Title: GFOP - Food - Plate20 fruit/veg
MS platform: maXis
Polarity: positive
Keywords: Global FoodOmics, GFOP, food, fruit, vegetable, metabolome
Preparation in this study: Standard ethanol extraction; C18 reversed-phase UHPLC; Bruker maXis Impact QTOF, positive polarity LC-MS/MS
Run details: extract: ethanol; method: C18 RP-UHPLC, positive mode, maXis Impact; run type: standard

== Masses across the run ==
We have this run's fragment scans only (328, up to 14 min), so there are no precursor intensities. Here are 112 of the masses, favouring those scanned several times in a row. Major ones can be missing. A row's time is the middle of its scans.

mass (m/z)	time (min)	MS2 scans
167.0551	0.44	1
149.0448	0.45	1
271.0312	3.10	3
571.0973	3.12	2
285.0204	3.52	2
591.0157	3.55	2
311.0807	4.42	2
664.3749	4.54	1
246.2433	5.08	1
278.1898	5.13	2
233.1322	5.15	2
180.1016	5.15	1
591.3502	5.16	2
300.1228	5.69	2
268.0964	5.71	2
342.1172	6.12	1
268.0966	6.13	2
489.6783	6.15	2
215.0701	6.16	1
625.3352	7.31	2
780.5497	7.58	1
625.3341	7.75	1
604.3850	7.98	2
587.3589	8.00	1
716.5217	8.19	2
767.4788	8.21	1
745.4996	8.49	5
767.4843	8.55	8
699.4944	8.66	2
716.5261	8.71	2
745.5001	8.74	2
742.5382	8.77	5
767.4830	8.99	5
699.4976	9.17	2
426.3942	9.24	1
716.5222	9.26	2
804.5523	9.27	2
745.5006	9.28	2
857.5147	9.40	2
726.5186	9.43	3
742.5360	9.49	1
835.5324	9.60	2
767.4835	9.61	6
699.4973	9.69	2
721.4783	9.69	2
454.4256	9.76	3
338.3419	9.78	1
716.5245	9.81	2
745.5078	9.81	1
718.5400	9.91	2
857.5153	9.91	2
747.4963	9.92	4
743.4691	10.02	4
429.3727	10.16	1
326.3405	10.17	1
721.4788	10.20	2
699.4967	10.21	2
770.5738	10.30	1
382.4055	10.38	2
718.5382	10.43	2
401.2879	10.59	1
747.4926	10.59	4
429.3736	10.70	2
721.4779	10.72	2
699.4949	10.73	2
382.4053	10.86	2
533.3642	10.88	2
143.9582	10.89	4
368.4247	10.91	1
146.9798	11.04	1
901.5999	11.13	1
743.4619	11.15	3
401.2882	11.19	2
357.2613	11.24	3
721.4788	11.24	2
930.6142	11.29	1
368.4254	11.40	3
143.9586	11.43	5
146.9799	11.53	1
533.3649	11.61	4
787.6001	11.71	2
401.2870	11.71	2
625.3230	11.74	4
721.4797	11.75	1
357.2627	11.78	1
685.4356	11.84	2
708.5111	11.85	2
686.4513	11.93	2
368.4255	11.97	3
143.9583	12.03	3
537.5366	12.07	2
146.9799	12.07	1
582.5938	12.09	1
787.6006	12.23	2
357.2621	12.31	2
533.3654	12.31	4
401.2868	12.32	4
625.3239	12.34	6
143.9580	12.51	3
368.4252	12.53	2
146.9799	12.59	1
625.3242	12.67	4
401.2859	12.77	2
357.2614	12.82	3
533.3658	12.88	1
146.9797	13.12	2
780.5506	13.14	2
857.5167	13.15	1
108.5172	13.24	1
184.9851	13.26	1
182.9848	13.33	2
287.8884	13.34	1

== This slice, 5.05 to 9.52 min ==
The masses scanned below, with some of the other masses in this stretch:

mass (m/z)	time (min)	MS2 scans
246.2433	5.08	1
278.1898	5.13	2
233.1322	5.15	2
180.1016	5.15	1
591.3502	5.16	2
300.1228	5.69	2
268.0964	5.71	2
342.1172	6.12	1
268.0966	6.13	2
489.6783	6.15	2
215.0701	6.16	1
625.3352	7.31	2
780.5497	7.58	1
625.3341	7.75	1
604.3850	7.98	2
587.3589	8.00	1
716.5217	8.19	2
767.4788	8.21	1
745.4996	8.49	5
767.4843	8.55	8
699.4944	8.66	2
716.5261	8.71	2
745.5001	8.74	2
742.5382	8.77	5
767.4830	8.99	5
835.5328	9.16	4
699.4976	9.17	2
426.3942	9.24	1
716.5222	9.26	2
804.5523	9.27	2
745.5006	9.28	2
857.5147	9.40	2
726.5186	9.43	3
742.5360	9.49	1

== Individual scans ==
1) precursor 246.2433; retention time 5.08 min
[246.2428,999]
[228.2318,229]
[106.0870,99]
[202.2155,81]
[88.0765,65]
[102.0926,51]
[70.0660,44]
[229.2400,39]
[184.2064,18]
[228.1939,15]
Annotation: Composition C14H32NO2+; not identified further.
Peaks:
- 246.2428: C14H32NO2+ (precursor)
- 228.2318: C14H30NO+ (loss of H2O)
- 202.2155: C12H28NO+ (loss of C2H4O)
- 184.2064: C12H26N+ (loss of C2H6O2)

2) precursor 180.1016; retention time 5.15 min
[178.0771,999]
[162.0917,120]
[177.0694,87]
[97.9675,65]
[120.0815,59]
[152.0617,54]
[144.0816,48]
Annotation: C10H14NO2+; most likely C10H13NO2 as [M+H]+. No structure assigned. Some main peaks are unassigned, so the spectrum may be mixed.

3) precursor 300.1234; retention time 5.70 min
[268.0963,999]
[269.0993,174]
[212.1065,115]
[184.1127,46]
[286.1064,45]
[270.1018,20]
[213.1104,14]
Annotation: C17H18NO4+; most likely C17H17NO4 as [M+H]+. No structure assigned. Likely class: Coumarins and derivatives.
Peaks:
- 286.1064: C16H16NO4+ (loss of CH2)
- 268.0963: C16H14NO3+ (loss of CH4O)
- 212.1065: C14H14NO+ (loss of C3H4O3)
- 184.1127: C13H14N+
Candidates for C17H17NO4 [M+H]+, with the chance of each:
- COC(=O)c1cc2cc3c4c(c2oc1=O)CCCN4CCC3 (in silico), p=0.20
- other, p=0.80

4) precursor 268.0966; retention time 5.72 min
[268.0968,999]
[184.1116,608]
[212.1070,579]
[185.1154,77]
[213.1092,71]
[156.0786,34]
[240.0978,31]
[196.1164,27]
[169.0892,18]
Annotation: Composition C16H14NO3+; not identified further.
Peaks:
- 268.0968: C16H14NO3+ (precursor)
- 212.1070: C14H14NO+ (loss of C2O2)
- 184.1116: C13H14N+ (loss of C3O3)

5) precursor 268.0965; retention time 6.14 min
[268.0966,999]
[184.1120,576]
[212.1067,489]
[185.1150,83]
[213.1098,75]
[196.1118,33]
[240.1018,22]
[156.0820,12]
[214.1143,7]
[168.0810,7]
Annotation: Composition C16H14NO3+; not identified further. Likely class: Coumarins and derivatives.
Peaks:
- 268.0966: C16H14NO3+ (precursor)
- 212.1067: C14H14NO+ (loss of C2O2)
- 196.1118: C14H14N+ (loss of C2O3)
- 184.1120: C13H14N+ (loss of C3O3)

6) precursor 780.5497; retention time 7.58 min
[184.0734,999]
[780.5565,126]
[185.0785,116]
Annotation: C44H79NO8P+; most likely C44H78NO8P as [M+H]+. No structure assigned.
Peaks:
- 780.5565: C44H79NO8P+ (precursor)
- 184.0734: C5H15NO4P+

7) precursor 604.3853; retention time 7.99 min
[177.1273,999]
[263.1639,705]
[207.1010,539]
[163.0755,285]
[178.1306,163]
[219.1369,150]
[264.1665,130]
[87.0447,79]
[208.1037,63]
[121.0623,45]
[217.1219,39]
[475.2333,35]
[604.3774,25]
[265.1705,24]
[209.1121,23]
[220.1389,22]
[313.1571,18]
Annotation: Likely Cc1cc(CCC(=O)OCCOCCOCCOC(=O)CCc2cc(C)c(O)c(C(C)(C)C)c2)cc(C(C)(C)C)c1O (C34H50O8, [M+NH4]+).
Peaks:
- 604.3774: C34H54NO8+ (precursor)
- 263.1639: C16H23O3+ (*CCOC(=O)CCc1cc(C)c(O)c(C(C)(C)C)c1)
- 219.1369: C14H19O2+ (*C(=O)CCc1cc(C)c(O)c(C(C)(C)C)c1)
- 207.1010: C12H15O3+
- 177.1273: C12H17O+ (*Cc1cc(C)c(O)c(C(C)(C)C)c1)
- 163.0755: C10H11O2+
- 87.0447: C4H7O2+
Candidates for C34H50O8 [M+NH4]+, with the chance of each:
- Cc1cc(CCC(=O)OCCOCCOCCOC(=O)CCc2cc(C)c(O)c(C(C)(C)C)c2)cc(C(C)(C)C)c1O, p=0.85
- other, p=0.15

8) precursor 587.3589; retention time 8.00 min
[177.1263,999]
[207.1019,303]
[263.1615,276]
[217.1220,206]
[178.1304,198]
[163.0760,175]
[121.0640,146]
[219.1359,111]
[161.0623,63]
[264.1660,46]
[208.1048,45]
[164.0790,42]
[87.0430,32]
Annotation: Elutes with scan 7, and together they fit one molecule, C34H50O8, as [M+NH4]+ there and [M+H]+ here. [M+H]+ of C34H50O8; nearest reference Cc1cc(CCC(=O)OCCOCCOCCOC(=O)CCc2cc(C)c(O)c(C(C)(C)C)c2)cc(C(C)(C)C)c1O, or a close isomer.
Peaks:
- 207.1019: C12H15O3+
- 177.1263: C12H17O+
- 163.0760: C10H11O2+
- 121.0640: C8H9O+
- 87.0430: C4H7O2+

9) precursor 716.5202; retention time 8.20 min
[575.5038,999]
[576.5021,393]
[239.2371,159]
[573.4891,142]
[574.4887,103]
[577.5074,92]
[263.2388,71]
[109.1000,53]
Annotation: [M+H]+ of PE 34:2, C39H74NO8P (rule-based lipid annotation). Sum composition; the individual chains are not resolved.
Peaks:
- 575.5038: C37H67O4+
- 573.4891: C37H65O4+
- 239.2371: C16H31O+
- 109.1000: C8H13+

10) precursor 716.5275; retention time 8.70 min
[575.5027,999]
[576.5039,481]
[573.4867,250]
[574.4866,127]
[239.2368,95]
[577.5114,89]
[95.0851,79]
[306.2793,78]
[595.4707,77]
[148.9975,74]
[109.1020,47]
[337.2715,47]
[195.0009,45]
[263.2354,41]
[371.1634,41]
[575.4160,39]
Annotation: Composition C39H75NO8P+; not identified further.
Peaks:
- 595.4707: C32H68O7P+
- 575.5027: C37H67O4+
- 573.4867: C37H65O4+
- 337.2715: C21H37O3+
- 306.2793: C20H36NO+
- 263.2354: C18H31O+
- 239.2368: C16H31O+
- 109.1020: C8H13+
- 95.0851: C7H11+

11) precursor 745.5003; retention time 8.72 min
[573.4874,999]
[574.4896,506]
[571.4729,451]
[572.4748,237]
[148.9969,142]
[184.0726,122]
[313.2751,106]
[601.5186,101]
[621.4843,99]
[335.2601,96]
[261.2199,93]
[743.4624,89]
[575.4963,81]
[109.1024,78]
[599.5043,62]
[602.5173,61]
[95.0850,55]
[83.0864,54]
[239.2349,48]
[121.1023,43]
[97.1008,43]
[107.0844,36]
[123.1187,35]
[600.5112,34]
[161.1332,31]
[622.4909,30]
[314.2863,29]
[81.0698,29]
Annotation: C40H74O10P+; most likely C40H73O10P as [M+H]+. No structure assigned.
Peaks:
- 621.4843: C34H70O7P+
- 601.5186: C39H69O4+
- 599.5043: C39H67O4+
- 573.4874: C37H65O4+
- 571.4729: C37H63O4+
- 335.2601: C21H35O3+
- 313.2751: C19H37O3+
- 261.2199: C18H29O+
- 121.1023: C9H13+
- 97.1008: C7H13+
- 95.0850: C7H11+
- 83.0864: C6H11+

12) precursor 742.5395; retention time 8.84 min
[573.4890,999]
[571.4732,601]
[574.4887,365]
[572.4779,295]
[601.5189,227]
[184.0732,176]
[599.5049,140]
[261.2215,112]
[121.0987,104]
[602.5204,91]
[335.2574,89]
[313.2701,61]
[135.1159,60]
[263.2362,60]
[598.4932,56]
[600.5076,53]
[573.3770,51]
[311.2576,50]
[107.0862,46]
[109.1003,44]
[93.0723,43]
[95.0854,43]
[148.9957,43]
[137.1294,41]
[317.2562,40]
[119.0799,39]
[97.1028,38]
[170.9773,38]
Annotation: Composition C41H77NO8P+; not identified further.
Peaks:
- 601.5189: C39H69O4+
- 599.5049: C39H67O4+
- 598.4932: C35H69NO4P+
- 573.4890: C37H65O4+
- 571.4732: C37H63O4+
- 335.2574: C21H35O3+
- 311.2576: C19H35O3+
- 263.2362: C18H31O+
- 261.2215: C18H29O+
- 184.0732: C5H15NO4P+
- 135.1159: C10H15+
- 109.1003: C8H13+
- 107.0862: C8H11+
- 95.0854: C7H11+

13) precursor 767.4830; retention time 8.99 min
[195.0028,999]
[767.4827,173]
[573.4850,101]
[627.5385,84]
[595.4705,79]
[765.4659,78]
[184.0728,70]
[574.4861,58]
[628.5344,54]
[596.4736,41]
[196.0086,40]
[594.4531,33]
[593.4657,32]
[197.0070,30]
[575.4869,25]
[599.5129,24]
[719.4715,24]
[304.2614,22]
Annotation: C40H73NaO10P+; most likely C40H73O10P as [M+Na]+. No structure assigned. Likely class: Glycerophospholipids.
Peaks:
- 767.4827: C40H73NaO10P+ (precursor)
- 195.0028: C3H9NaO6P+

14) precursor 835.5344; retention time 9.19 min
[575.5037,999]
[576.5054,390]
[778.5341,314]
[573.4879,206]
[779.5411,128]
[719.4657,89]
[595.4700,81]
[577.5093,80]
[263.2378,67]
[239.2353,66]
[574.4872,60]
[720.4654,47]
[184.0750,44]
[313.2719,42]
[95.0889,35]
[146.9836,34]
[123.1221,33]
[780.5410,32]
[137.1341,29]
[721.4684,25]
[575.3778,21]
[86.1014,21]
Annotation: C43H80O13P+; most likely C43H79O13P as [M+H]+. No structure assigned.
Peaks:
- 779.5411: C41H80O11P+ (loss of C2O2)
- 595.4700: C32H68O7P+
- 575.5037: C37H67O4+
- 573.4879: C37H65O4+
- 313.2719: C19H37O3+
- 263.2378: C18H31O+
- 239.2353: C16H31O+

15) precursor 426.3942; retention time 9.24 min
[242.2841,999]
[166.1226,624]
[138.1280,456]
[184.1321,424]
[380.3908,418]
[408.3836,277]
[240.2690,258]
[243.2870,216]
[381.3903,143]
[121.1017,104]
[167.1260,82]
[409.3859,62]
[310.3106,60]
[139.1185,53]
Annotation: C26H52NO3+; most likely C26H51NO3 as [M+H]+. No structure assigned. Likely class: Fatty Acyls.
Peaks:
- 408.3836: C26H50NO2+ (loss of H2O)
- 380.3908: C25H50NO+ (loss of CH2O2)
- 310.3106: C20H40NO+
- 242.2841: C16H36N+
- 240.2690: C16H34N+
- 184.1321: C10H18NO2+
- 166.1226: C10H16NO+
- 138.1280: C9H16N+
- 121.1017: C9H13+
Candidates for C26H51NO3 [M+H]+, with the chance of each:
- CCCCCCCCCCCCCCCCNC(=O)CCCCCCCCC(=O)O (in silico), p=0.18
- other, p=0.82

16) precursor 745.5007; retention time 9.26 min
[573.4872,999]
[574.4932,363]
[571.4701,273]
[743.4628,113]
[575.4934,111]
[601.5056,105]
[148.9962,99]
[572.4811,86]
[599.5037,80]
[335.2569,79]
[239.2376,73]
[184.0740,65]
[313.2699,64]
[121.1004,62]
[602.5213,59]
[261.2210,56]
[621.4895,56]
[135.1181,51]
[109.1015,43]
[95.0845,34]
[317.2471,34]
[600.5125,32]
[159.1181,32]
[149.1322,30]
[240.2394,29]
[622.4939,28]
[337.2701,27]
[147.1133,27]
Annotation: C40H74O10P+; most likely C40H73O10P as [M+H]+. No structure assigned. Likely class: Glycerophospholipids.
Peaks:
- 601.5056: C35H69O7+
- 599.5037: C39H67O4+
- 573.4872: C37H65O4+
- 571.4701: C37H63O4+
- 335.2569: C21H35O3+
- 261.2210: C18H29O+
- 239.2376: C16H31O+
- 121.1004: C9H13+
- 109.1015: C8H13+

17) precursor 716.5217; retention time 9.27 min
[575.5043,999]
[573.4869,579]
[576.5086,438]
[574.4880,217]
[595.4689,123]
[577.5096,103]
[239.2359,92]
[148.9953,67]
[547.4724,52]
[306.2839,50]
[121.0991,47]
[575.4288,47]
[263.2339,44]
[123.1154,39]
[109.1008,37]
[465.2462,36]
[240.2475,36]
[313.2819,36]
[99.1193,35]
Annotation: Lipid: PE 34:2 (C39H74NO8P, [M+H]+). Only the total of carbons and double bonds is known.
Peaks:
- 595.4689: C32H68O7P+
- 575.5043: C37H67O4+
- 573.4869: C37H65O4+
- 547.4724: C35H63O4+
- 239.2359: C16H31O+

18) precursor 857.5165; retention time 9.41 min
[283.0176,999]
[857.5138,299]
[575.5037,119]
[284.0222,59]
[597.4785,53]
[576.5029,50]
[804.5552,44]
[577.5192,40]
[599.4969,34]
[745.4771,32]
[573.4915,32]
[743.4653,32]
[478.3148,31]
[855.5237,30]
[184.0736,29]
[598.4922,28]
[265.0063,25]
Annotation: C43H79NaO13P+; most likely C43H79O13P as [M+Na]+. No structure assigned.
Peaks:
- 857.5138: C43H79NaO13P+ (precursor)
- 283.0176: C6H13NaO9P+

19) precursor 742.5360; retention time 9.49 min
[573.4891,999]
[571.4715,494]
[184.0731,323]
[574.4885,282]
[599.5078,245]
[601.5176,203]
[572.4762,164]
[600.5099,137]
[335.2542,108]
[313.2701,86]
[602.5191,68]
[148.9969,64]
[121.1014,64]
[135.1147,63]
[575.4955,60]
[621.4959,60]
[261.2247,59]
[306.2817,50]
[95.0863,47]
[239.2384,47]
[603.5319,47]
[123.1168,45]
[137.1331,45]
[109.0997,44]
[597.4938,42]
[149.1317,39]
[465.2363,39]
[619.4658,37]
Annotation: Composition C41H77NO8P+; not identified further. Likely class: Glycerophospholipids.
Peaks:
- 603.5319: C39H71O4+
- 601.5176: C39H69O4+
- 600.5099: C35H71NO4P+
- 573.4891: C37H65O4+
- 571.4715: C37H63O4+
- 239.2384: C16H31O+
- 184.0731: C5H15NO4P+
- 137.1331: C10H17+
- 123.1168: C9H15+
- 121.1014: C9H13+
- 95.0863: C7H11+

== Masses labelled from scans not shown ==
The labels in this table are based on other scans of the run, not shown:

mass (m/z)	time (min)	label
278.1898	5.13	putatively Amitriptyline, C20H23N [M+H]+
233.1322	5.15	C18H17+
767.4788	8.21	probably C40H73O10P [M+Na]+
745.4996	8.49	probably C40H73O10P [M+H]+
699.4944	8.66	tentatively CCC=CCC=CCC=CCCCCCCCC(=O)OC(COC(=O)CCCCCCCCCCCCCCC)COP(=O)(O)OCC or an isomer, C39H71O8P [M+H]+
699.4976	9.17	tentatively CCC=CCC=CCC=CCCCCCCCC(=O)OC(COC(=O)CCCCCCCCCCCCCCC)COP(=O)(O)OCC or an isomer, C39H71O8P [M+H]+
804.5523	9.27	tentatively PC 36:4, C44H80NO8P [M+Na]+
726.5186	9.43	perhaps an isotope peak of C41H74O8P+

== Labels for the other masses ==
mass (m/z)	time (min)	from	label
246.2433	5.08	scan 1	C14H32NO2+
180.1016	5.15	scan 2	probably C10H13NO2 [M+H]+ (the spectrum may be mixed)
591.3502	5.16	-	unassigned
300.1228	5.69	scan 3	probably C17H17NO4 [M+H]+
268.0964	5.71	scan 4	C16H14NO3+
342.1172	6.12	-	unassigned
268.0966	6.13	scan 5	C16H14NO3+
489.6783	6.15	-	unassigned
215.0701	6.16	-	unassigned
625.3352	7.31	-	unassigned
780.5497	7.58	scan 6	probably C44H78NO8P [M+H]+
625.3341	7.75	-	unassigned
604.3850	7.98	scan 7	likely Cc1cc(CCC(=O)OCCOCCOCCOC(=O)CCc2cc(C)c(O)c(C(C)(C)C)c2)cc(C(C)(C)C)c1O, C34H50O8 [M+NH4]+, usually a lab contaminant
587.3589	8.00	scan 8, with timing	probably [M+H]+ of the molecule that gives 604.3850 (C34H50O8), usually a lab contaminant
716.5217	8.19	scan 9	PE 34:2, C39H74NO8P [M+H]+
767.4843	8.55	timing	probably [M+Na]+ of the molecule that gives 745.4996 (C40H73O10P)
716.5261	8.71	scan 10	C39H75NO8P+
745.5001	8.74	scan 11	probably C40H73O10P [M+H]+
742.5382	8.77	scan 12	C41H77NO8P+
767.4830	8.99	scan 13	probably C40H73O10P [M+Na]+
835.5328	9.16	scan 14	probably C43H79O13P [M+H]+
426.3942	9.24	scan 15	probably C26H51NO3 [M+H]+
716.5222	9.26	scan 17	PE 34:2, C39H74NO8P [M+H]+
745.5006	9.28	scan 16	probably C40H73O10P [M+H]+
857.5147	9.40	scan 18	probably C43H79O13P [M+Na]+
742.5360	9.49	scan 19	C41H77NO8P+

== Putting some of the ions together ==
- At 7.98 min, 2 masses probably come from one molecule, likely Cc1cc(CCC(=O)OCCOCCOCCOC(=O)CCc2cc(C)c(O)c(C(C)(C)C)c2)cc(C(C)(C)C)c1O (C34H50O8), usually a lab contaminant: 604.3850 [M+NH4]+ and 587.3589 [M+H]+.
- At 8.49 min, 2 masses probably come from one molecule, C40H73O10P: 745.4996 [M+H]+ and 767.4843 [M+Na]+.